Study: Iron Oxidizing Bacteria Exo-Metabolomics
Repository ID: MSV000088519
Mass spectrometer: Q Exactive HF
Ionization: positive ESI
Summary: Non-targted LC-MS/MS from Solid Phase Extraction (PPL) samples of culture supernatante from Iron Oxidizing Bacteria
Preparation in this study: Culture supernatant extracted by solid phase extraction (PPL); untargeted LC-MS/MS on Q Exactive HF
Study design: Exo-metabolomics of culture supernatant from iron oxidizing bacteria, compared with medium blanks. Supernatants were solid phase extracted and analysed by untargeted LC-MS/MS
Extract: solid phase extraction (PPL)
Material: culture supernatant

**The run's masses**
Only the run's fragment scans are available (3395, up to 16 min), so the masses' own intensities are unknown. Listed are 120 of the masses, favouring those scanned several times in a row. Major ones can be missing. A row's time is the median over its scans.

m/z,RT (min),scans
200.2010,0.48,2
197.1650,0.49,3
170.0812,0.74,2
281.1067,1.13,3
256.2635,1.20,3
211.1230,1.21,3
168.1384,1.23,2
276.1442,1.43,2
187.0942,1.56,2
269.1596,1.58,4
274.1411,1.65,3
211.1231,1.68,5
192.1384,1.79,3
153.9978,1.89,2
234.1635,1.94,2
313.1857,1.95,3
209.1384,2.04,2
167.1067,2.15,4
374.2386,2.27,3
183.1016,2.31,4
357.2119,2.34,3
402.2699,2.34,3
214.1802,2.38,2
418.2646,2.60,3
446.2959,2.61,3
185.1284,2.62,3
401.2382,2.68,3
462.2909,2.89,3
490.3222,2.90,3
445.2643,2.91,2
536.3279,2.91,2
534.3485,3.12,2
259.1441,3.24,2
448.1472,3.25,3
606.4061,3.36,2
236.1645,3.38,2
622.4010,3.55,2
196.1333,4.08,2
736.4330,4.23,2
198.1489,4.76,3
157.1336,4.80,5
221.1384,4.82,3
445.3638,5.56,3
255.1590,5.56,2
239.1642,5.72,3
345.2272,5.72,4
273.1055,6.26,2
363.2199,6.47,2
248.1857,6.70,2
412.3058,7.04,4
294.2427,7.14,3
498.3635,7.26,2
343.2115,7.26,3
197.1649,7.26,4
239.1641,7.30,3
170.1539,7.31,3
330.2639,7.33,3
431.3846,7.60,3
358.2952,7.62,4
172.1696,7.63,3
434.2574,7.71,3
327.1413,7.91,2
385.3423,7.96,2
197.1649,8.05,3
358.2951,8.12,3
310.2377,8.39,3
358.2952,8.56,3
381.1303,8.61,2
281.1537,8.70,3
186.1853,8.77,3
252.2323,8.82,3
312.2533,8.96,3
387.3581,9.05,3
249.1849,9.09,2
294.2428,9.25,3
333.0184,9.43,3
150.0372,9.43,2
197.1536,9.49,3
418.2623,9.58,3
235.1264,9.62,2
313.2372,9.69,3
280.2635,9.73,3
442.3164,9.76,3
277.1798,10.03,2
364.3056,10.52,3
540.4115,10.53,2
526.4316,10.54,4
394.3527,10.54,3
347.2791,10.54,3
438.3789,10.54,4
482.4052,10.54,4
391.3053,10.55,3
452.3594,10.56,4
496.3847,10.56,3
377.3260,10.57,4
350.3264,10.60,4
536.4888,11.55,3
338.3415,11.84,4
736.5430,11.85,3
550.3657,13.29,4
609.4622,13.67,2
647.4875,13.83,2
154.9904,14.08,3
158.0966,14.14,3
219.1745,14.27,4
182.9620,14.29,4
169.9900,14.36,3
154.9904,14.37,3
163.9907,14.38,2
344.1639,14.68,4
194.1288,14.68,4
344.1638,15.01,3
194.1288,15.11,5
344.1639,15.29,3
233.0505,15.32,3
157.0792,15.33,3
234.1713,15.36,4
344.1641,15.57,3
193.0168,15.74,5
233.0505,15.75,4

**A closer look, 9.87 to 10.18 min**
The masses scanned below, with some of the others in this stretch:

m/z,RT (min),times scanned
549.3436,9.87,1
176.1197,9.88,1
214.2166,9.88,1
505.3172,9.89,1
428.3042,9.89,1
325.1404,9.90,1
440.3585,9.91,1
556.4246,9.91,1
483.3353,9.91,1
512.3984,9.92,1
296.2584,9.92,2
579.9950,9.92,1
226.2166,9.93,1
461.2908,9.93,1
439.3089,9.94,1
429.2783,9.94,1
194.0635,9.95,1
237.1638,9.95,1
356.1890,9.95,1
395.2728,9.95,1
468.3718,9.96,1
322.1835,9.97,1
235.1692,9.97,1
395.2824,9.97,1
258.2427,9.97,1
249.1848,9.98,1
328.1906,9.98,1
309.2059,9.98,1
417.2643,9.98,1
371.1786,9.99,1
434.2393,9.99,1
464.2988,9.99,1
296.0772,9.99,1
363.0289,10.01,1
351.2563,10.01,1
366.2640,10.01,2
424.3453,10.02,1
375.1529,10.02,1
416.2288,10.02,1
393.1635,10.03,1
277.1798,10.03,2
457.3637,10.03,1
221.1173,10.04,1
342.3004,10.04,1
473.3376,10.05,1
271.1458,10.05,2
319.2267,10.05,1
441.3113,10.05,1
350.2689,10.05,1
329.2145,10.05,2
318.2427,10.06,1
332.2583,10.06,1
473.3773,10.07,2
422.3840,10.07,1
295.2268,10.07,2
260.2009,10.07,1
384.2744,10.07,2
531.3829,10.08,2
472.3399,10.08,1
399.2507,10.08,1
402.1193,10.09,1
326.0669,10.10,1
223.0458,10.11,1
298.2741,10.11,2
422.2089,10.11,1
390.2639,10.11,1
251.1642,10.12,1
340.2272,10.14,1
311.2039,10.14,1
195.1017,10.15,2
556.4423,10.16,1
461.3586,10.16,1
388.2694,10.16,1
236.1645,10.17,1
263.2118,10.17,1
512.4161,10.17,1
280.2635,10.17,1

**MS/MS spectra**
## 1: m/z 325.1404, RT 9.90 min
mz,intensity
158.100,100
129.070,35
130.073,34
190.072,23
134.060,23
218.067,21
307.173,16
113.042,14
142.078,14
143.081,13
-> Small ions: 134.060 C8H8NO+, 129.070 C10H9+.

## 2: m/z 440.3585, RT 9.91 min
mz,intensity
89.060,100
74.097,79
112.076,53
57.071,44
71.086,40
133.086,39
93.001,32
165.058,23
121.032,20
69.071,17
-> Best ion formula, uncertain: C22H50NO7+. Estimated probability 0.57.
Peak assignments: 57.071 C4H9+; 69.071 C5H9+; 71.086 C5H11+; 89.060 C4H9O2+; 133.086 C6H13O3+

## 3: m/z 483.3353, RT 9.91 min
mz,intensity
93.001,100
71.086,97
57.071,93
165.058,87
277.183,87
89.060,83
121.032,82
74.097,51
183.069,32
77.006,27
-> Small ions: 89.060 C4H9O2+, 74.097 C4H12N+, 71.086 C5H11+. Possible markers: 89.060 (polyethylene glycol unit).

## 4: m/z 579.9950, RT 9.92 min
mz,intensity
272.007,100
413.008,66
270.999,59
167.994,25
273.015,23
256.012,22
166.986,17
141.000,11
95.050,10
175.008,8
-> Small ions: 95.050 C6H7O+.

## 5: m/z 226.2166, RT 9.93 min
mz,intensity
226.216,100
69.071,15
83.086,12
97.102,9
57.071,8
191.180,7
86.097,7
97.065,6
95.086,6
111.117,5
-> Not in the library, but it fragments like FA 18:1 amide offset by -56.0626 = -C4H8. 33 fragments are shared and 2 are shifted. Formula C14H27NO, [M+H]+. Likely change: C4H8 fewer (shorter chain). The link is tentative.
Peak assignments: 57.071 C4H9+; 69.071 C5H9+; 83.086 C6H11+; 86.097 C5H12N+; 95.086 C7H11+; 97.065 C6H9O+; 97.102 C7H13+; 111.117 C8H15+; 191.180 C14H23+; 226.216 C14H28NO+ precursor

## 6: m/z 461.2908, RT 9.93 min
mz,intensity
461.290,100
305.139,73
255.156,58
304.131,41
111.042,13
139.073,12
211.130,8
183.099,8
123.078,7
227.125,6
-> Best ion formula, uncertain: C22H46NaO6S+.

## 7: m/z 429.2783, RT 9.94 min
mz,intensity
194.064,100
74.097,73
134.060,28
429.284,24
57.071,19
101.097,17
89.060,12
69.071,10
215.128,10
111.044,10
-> Ranked ion formulas (unconfirmed): C22H41N2O4S+, score 0.63. If right, neutral C22H40N2O4S, [M+H]+. If C22H41N2O4S+: assigned product ions: 215.128 C11H19O4+, 194.064 C10H12NOS+, 134.060 C8H8NO+, 111.044 C6H7O2+, 101.097 C6H13O+, 74.097 C4H12N+, 69.071 C5H9+, 57.071 C4H9+.

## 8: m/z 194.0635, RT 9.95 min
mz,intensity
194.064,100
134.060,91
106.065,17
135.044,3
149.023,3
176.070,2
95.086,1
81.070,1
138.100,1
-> Best ion formula, uncertain: C10H12NOS+. Estimated probability 0.56.
Peak assignments: 106.065 C7H8N+; 134.060 C8H8NO+; 194.064 C10H12NOS+ precursor

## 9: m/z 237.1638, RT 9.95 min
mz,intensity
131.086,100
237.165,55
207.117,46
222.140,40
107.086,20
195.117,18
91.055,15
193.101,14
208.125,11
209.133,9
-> The ion is C18H21+. Estimated probability 1.00.
Peak assignments: 91.055 C7H7+; 107.086 C8H11+; 131.086 C10H11+; 193.101 C15H13+; 195.117 C15H15+; 207.117 C16H15+; 208.125 C16H16+•; 209.133 C16H17+; 222.140 C17H18+•; 237.165 C18H21+ precursor

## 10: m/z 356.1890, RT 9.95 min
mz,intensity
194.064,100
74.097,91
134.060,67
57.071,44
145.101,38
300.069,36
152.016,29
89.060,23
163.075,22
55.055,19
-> Best ion formula, uncertain: C18H30NO4S+. The call may need more than this one scan. Estimated probability 0.63.
Peak assignments: 55.055 C4H7+; 57.071 C4H9+; 74.097 C4H12N+; 134.060 C8H8NO+; 145.101 C11H13+; 152.016 C7H6NOS+; 163.075 C10H11O2+; 194.064 C10H12NOS+

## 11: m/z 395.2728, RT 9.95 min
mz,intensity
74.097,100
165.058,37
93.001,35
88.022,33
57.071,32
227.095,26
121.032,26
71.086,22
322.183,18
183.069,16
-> Ranked ion formulas (unconfirmed): C22H39N2O2S+, score 0.51. If right, neutral C22H38N2O2S, [M+H]+. If C22H39N2O2S+: peaks explained: 121.032 C4H9O2S+, 93.001 C2H5O2S+, 88.022 C3H6NS+, 74.097 C4H12N+, 71.086 C5H11+, 57.071 C4H9+.

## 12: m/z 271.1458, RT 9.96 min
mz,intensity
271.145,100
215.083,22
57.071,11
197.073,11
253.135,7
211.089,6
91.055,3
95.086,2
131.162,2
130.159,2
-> C14H24O3P+; most likely C14H23O3P as [M+H]+. No structure assigned. Estimated probability 0.81.
Peak assignments: 57.071 C4H9+; 91.055 C7H7+; 95.086 C7H11+; 215.083 C10H16O3P+; 271.145 C14H24O3P+ precursor

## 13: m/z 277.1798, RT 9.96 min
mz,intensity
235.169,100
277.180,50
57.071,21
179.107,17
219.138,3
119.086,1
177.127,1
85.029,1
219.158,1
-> Tentatively (2,6-ditert-butyl-4-formylphenyl) acetate, CC(=O)Oc1c(C(C)(C)C)cc(C=O)cc1C(C)(C)C or a related isomer (C17H24O3, [M+H]+). Estimated probability 0.51.
Possible structures for C17H24O3 [M+H]+ (probability): (2,6-ditert-butyl-4-formylphenyl) acetate, CC(=O)Oc1c(C(C)(C)C)cc(C=O)cc1C(C)(C)C: 11%; (2,4-ditert-butyl-6-formylphenyl) acetate, CC(=O)Oc1c(C=O)cc(C(C)(C)C)cc1C(C)(C)C: 5%; (3,6-ditert-butyl-2-formylphenyl) acetate, CC(=O)Oc1c(C(C)(C)C)ccc(C(C)(C)C)c1C=O: 3%; CC(=O)OC=C1C=C(C(C)(C)C)C(=O)C(C(C)(C)C)=C1: 3%; other: 78%
Peak assignments: 57.071 C4H9+; 179.107 C11H15O2+; 235.169 C15H23O2+; 277.180 C17H25O3+ precursor

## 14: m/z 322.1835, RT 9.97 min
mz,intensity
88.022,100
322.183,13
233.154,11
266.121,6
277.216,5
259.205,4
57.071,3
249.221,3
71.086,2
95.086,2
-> The ion is C18H28NO2S+. Estimated probability 0.97.
Peak assignments: 88.022 C3H6NS+; 233.154 C15H21O2+; 266.121 C14H20NO2S+; 322.183 C18H28NO2S+ precursor

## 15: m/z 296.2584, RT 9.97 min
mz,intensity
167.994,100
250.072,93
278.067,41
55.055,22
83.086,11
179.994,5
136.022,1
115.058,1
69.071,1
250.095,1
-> Best ion formula, uncertain: C18H34NO2+. Some main peaks are unassigned, so the spectrum may be mixed.

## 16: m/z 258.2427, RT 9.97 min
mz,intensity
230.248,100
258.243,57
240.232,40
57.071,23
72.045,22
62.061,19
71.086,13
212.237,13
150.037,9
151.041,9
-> C15H32NO2+; most likely C15H31NO2 as [M+H]+. No structure assigned. Estimated probability 0.92. Likely class: Carboxylic acids and derivatives.
Possible structures for C15H31NO2 [M+H]+ (probability): CCCCCCCCCCCCN(C=O)CCO (in silico): 20%; other: 80%
Peak assignments: 57.071 C4H9+; 62.061 C2H8NO+; 71.086 C5H11+; 72.045 C3H6NO+; 212.237 C14H30N+; 230.248 C14H32NO+; 240.232 C15H30NO+; 258.243 C15H32NO2+ precursor

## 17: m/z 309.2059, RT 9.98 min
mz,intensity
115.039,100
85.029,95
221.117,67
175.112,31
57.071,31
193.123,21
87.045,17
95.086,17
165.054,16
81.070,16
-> C18H29O4+; most likely C18H28O4 as [M+H]+. No structure assigned. Estimated probability 0.80.
Peak assignments: 57.071 C4H9+; 81.070 C6H9+; 85.029 C4H5O2+; 87.045 C4H7O2+; 95.086 C7H11+; 115.039 C5H7O3+; 165.054 C9H9O3+; 175.112 C12H15O+; 193.123 C12H17O2+; 221.117 C13H17O3+

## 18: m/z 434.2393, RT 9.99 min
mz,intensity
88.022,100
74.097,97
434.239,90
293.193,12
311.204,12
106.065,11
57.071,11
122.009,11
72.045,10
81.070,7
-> The ion is C21H40NO4S2+. Estimated probability 0.96.
Peak assignments: 57.071 C4H9+; 72.045 C3H6NO+; 74.097 C4H12N+; 81.070 C6H9+; 88.022 C3H6NS+; 106.065 C7H8N+; 122.009 C3H8NS2+; 293.193 C18H29OS+; 311.204 C18H31O2S+; 434.239 C21H40NO4S2+ precursor

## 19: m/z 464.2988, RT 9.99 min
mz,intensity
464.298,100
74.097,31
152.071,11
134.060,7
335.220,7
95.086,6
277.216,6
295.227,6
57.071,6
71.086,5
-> Best ion formula, uncertain: C24H43NNaO6+. Another ion of the same compound would help confirm this. Estimated probability 0.87.
Peak assignments: 57.071 C4H9+; 71.086 C5H11+; 74.097 C4H12N+; 95.086 C7H11+; 134.060 C8H8NO+; 152.071 C8H10NO2+; 335.220 C18H32NaO4+; 464.298 C24H43NNaO6+ precursor

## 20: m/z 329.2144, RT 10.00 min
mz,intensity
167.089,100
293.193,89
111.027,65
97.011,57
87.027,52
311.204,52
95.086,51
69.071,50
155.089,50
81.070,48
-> Best ion formula, uncertain: C18H33O3S+. Estimated probability 0.64.
Peak assignments: 69.071 C5H9+; 81.070 C6H9+; 87.027 C4H7S+; 95.086 C7H11+; 97.011 C5H5S+; 111.027 C6H7S+; 155.089 C9H15S+; 167.089 C10H15S+; 293.193 C18H29OS+

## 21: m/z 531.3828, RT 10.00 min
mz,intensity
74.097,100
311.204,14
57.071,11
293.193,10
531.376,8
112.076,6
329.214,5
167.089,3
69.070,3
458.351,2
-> Small ions: 112.076 C6H10NO+, 74.097 C4H12N+.

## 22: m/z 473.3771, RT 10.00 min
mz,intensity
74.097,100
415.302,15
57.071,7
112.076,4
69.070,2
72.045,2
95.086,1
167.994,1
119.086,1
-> Small ions: 74.097 C4H12N+, 57.071 C4H9+. Ranked ion formulas (unconfirmed): C26H53N2O3S+, score 0.40.

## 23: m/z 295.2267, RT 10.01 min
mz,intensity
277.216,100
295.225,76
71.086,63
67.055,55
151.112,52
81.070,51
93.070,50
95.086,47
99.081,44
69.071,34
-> Lipid FA 18:3;O (C18H30O3, [M+H]+), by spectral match.
Peak assignments: 67.055 C5H7+; 69.071 C5H9+; 71.086 C5H11+; 81.070 C6H9+; 93.070 C7H9+; 95.086 C7H11+; 99.081 C6H11O+; 151.112 C10H15O+; 277.216 C18H29O2+; 295.225 C18H31O3+ precursor

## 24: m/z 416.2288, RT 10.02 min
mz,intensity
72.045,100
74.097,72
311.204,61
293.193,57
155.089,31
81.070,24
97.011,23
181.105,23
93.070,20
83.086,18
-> The ion is C21H38NO3S2+. Another ion of the same compound would help confirm this. Estimated probability 0.90.
Peak assignments: 72.045 C3H6NO+; 74.097 C4H12N+; 81.070 C6H9+; 83.086 C6H11+; 93.070 C7H9+; 97.011 C5H5S+; 155.089 C9H15S+; 181.105 C11H17S+; 311.204 C18H31O2S+

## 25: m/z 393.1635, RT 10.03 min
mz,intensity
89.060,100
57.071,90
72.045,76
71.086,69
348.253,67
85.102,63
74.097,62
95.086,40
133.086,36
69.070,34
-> Small ions: 133.086 C6H13O3+, 95.086 C7H11+, 89.060 C4H9O2+, 74.097 C4H12N+, 72.045 C3H6NO+, 71.086 C5H11+, 69.070 C5H9+. Possible markers: 133.086 (polyethylene glycol unit), 89.060 (polyethylene glycol unit).

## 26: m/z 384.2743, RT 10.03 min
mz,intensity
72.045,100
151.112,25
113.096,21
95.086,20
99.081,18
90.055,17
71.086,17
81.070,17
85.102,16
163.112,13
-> The ion is C21H38NO5+. Estimated probability 0.99.
Peak assignments: 71.086 C5H11+; 72.045 C3H6NO+; 81.070 C6H9+; 85.102 C6H13+; 90.055 C3H8NO2+; 95.086 C7H11+; 99.081 C6H11O+; 113.096 C7H13O+; 151.112 C10H15O+; 163.112 C11H15O+

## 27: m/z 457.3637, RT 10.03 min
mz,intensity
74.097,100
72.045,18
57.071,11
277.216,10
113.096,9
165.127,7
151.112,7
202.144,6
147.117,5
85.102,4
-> Ranked ion formulas (unconfirmed): C25H49N2O5+, score 0.74. If C25H49N2O5+: assigned product ions: 202.144 C10H20NO3+, 165.127 C11H17O+, 151.112 C10H15O+, 147.117 C11H15+, 113.096 C7H13O+, 85.102 C6H13+, 74.097 C4H12N+, 72.045 C3H6NO+, 57.071 C4H9+.

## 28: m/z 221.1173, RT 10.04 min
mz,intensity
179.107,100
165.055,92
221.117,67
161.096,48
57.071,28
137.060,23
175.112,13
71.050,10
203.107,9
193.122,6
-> The ion is C13H17O3+. Estimated probability 1.00.
Peak assignments: 57.071 C4H9+; 71.050 C4H7O+; 137.060 C8H9O2+; 161.096 C11H13O+; 165.055 C9H9O3+; 175.112 C12H15O+; 179.107 C11H15O2+; 193.122 C12H17O2+; 203.107 C13H15O2+; 221.117 C13H17O3+ precursor

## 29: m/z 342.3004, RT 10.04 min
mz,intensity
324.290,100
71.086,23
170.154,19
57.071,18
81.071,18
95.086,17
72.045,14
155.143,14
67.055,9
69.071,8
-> The ion is C20H40NO3+. Estimated probability 1.00.
Peak assignments: 57.071 C4H9+; 67.055 C5H7+; 69.071 C5H9+; 71.086 C5H11+; 72.045 C3H6NO+; 81.071 C6H9+; 95.086 C7H11+; 155.143 C10H19O+; 170.154 C10H20NO+; 324.290 C20H38NO2+

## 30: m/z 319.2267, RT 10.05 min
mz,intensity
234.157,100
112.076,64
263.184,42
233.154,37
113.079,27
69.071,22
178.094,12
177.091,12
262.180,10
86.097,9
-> Best ion formula, uncertain: C20H31O3+.

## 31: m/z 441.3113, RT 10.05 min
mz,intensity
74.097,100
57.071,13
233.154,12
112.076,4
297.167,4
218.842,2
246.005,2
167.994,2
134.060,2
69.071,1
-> Ranked ion formulas (unconfirmed): C27H41N2O3+, score 0.76. If right, neutral C27H40N2O3, [M+H]+. If C27H41N2O3+: fragment formulas: 233.154 C15H21O2+, 112.076 C6H10NO+, 74.097 C4H12N+, 57.071 C4H9+.

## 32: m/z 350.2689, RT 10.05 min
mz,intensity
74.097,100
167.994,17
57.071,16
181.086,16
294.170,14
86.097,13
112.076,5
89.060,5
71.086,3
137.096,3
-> The ion is C21H36NO3+. Estimated probability 0.99.
Peak assignments: 57.071 C4H9+; 74.097 C4H12N+; 86.097 C5H12N+; 112.076 C6H10NO+; 181.086 C10H13O3+

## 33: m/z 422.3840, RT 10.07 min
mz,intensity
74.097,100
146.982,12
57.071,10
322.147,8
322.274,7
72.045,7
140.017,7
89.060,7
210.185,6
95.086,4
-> Small ions: 89.060 C4H9O2+, 74.097 C4H12N+, 72.045 C3H6NO+.

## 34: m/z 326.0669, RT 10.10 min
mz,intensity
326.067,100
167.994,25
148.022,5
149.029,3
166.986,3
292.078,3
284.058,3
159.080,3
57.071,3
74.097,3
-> Best ion formula, uncertain: C18H16NOS2+. Estimated probability 0.56.
Peak assignments: 57.071 C4H9+; 148.022 C8H6NS+; 149.029 C8H7NS+•; 159.080 C11H11O+; 166.986 C7H5NS2+•; 167.994 C7H6NS2+; 284.058 C16H14NS2+; 326.067 C18H16NOS2+ precursor

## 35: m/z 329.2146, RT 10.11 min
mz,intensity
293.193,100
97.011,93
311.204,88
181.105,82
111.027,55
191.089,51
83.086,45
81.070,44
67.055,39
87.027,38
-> Best ion formula, uncertain: C18H33O3S+. Estimated probability 0.76.
Peak assignments: 67.055 C5H7+; 81.070 C6H9+; 83.086 C6H11+; 87.027 C4H7S+; 97.011 C5H5S+; 111.027 C6H7S+; 181.105 C11H17S+

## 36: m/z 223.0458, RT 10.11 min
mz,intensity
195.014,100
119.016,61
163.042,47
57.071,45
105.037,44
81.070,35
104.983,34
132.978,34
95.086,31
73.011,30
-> Mass differences fit C2H4 to 195.014.

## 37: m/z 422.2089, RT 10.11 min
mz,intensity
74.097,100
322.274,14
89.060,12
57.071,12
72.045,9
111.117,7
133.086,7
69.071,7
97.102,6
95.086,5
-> Small ions: 133.086 C6H13O3+, 111.117 C8H15+, 97.102 C7H13+, 89.060 C4H9O2+, 74.097 C4H12N+, 72.045 C3H6NO+, 69.071 C5H9+. Ranked ion formulas (unconfirmed): C22H33NO5P+, score 0.13.

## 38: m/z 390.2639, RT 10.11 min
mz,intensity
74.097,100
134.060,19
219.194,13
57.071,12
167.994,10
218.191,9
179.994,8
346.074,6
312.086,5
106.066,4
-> C23H36NO4+; most likely C23H35NO4 as [M+H]+. No structure assigned. Estimated probability 0.74.
Peak assignments: 57.071 C4H9+; 74.097 C4H12N+; 134.060 C8H8NO+; 218.191 C15H24N+

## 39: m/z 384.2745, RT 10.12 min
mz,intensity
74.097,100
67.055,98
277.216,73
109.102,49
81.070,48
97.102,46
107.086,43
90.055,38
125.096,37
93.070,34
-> C21H38NO5+; most likely C21H37NO5 as [M+H]+. No structure assigned. Estimated probability 0.72.
Peak assignments: 67.055 C5H7+; 74.097 C4H12N+; 81.070 C6H9+; 90.055 C3H8NO2+; 93.070 C7H9+; 97.102 C7H13+; 107.086 C8H11+; 109.102 C8H13+; 125.096 C8H13O+; 277.216 C18H29O2+

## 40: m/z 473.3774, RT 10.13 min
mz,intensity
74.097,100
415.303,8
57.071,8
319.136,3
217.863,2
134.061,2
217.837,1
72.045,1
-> Small ions: 74.097 C4H12N+. Ranked ion formulas (unconfirmed): C26H53N2O3S+, score 0.24.

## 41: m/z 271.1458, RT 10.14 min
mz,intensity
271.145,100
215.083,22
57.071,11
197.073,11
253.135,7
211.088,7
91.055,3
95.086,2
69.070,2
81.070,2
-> C14H24O3P+; most likely C14H23O3P as [M+H]+. No structure assigned. Estimated probability 0.82.
Peak assignments: 57.071 C4H9+; 69.070 C5H9+; 81.070 C6H9+; 91.055 C7H7+; 95.086 C7H11+; 215.083 C10H16O3P+; 271.145 C14H24O3P+ precursor

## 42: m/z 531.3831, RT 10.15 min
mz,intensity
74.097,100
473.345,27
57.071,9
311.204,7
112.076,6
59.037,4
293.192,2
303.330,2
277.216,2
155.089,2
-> Small ions: 112.076 C6H10NO+, 74.097 C4H12N+.

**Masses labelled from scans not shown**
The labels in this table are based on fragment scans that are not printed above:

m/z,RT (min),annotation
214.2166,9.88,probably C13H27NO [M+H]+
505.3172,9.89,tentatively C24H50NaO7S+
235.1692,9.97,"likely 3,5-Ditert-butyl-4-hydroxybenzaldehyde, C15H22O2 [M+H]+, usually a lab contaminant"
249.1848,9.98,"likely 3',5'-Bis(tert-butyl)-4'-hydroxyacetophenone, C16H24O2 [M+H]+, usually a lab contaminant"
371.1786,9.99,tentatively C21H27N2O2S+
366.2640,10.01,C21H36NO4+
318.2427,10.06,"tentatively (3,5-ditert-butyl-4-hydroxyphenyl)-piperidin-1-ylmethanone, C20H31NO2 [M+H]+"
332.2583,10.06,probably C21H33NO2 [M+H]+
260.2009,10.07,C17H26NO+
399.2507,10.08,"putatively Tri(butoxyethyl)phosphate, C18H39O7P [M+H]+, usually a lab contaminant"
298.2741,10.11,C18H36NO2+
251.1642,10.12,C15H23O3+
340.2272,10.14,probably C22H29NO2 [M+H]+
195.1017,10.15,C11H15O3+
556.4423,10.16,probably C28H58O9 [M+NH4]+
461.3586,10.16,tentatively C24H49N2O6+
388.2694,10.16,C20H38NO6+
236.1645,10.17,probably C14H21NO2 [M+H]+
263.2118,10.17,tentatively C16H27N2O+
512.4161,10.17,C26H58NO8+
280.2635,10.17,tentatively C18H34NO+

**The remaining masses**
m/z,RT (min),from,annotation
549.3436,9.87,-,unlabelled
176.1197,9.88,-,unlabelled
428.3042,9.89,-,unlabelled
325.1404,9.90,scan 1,unlabelled
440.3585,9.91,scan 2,tentatively C22H50NO7+
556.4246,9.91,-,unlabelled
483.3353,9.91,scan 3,unlabelled
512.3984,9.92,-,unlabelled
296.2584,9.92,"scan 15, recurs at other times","tentatively C18H34NO2+ (the spectrum may be mixed) (perhaps background, or a peak's tail)"
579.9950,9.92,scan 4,unlabelled
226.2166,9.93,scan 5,probably C14H27NO [M+H]+
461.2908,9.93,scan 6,tentatively C22H46NaO6S+
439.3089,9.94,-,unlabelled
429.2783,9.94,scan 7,unlabelled
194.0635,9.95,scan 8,tentatively C10H12NOS+
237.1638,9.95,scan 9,C18H21+
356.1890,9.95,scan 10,tentatively C18H30NO4S+
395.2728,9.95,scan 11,unlabelled
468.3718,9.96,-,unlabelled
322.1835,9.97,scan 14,C18H28NO2S+
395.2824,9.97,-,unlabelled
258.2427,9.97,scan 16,probably C15H31NO2 [M+H]+
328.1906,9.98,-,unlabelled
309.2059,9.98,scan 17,probably C18H28O4 [M+H]+
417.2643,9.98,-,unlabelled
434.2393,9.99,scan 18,C21H40NO4S2+
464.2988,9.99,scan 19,tentatively C24H43NNaO6+
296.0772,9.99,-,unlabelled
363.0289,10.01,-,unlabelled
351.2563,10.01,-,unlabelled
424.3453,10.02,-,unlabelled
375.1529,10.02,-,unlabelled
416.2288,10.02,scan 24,probably C21H38NO3S2+
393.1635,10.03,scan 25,unlabelled
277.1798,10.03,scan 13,"tentatively (2,6-ditert-butyl-4-formylphenyl) acetate or an isomer, C17H24O3 [M+H]+, usually a lab contaminant"
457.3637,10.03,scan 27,unlabelled
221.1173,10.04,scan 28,C13H17O3+
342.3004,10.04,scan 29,C20H40NO3+
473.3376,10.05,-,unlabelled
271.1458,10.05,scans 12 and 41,probably C14H23O3P [M+H]+
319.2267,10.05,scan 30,tentatively C20H31O3+
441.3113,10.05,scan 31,unlabelled
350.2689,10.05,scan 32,C21H36NO3+
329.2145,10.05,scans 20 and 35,tentatively C18H33O3S+
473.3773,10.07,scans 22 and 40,unlabelled
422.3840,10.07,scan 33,unlabelled
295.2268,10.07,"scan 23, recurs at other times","putatively FA 18:3;O, C18H30O3 [M+H]+ (perhaps background, or a peak's tail)"
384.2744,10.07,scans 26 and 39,probably C21H37NO5 [M+H]+
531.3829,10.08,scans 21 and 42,unlabelled
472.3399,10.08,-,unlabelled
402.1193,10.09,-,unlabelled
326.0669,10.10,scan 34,tentatively C18H16NOS2+
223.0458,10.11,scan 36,unlabelled
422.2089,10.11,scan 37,unlabelled
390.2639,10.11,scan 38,probably C23H35NO4 [M+H]+
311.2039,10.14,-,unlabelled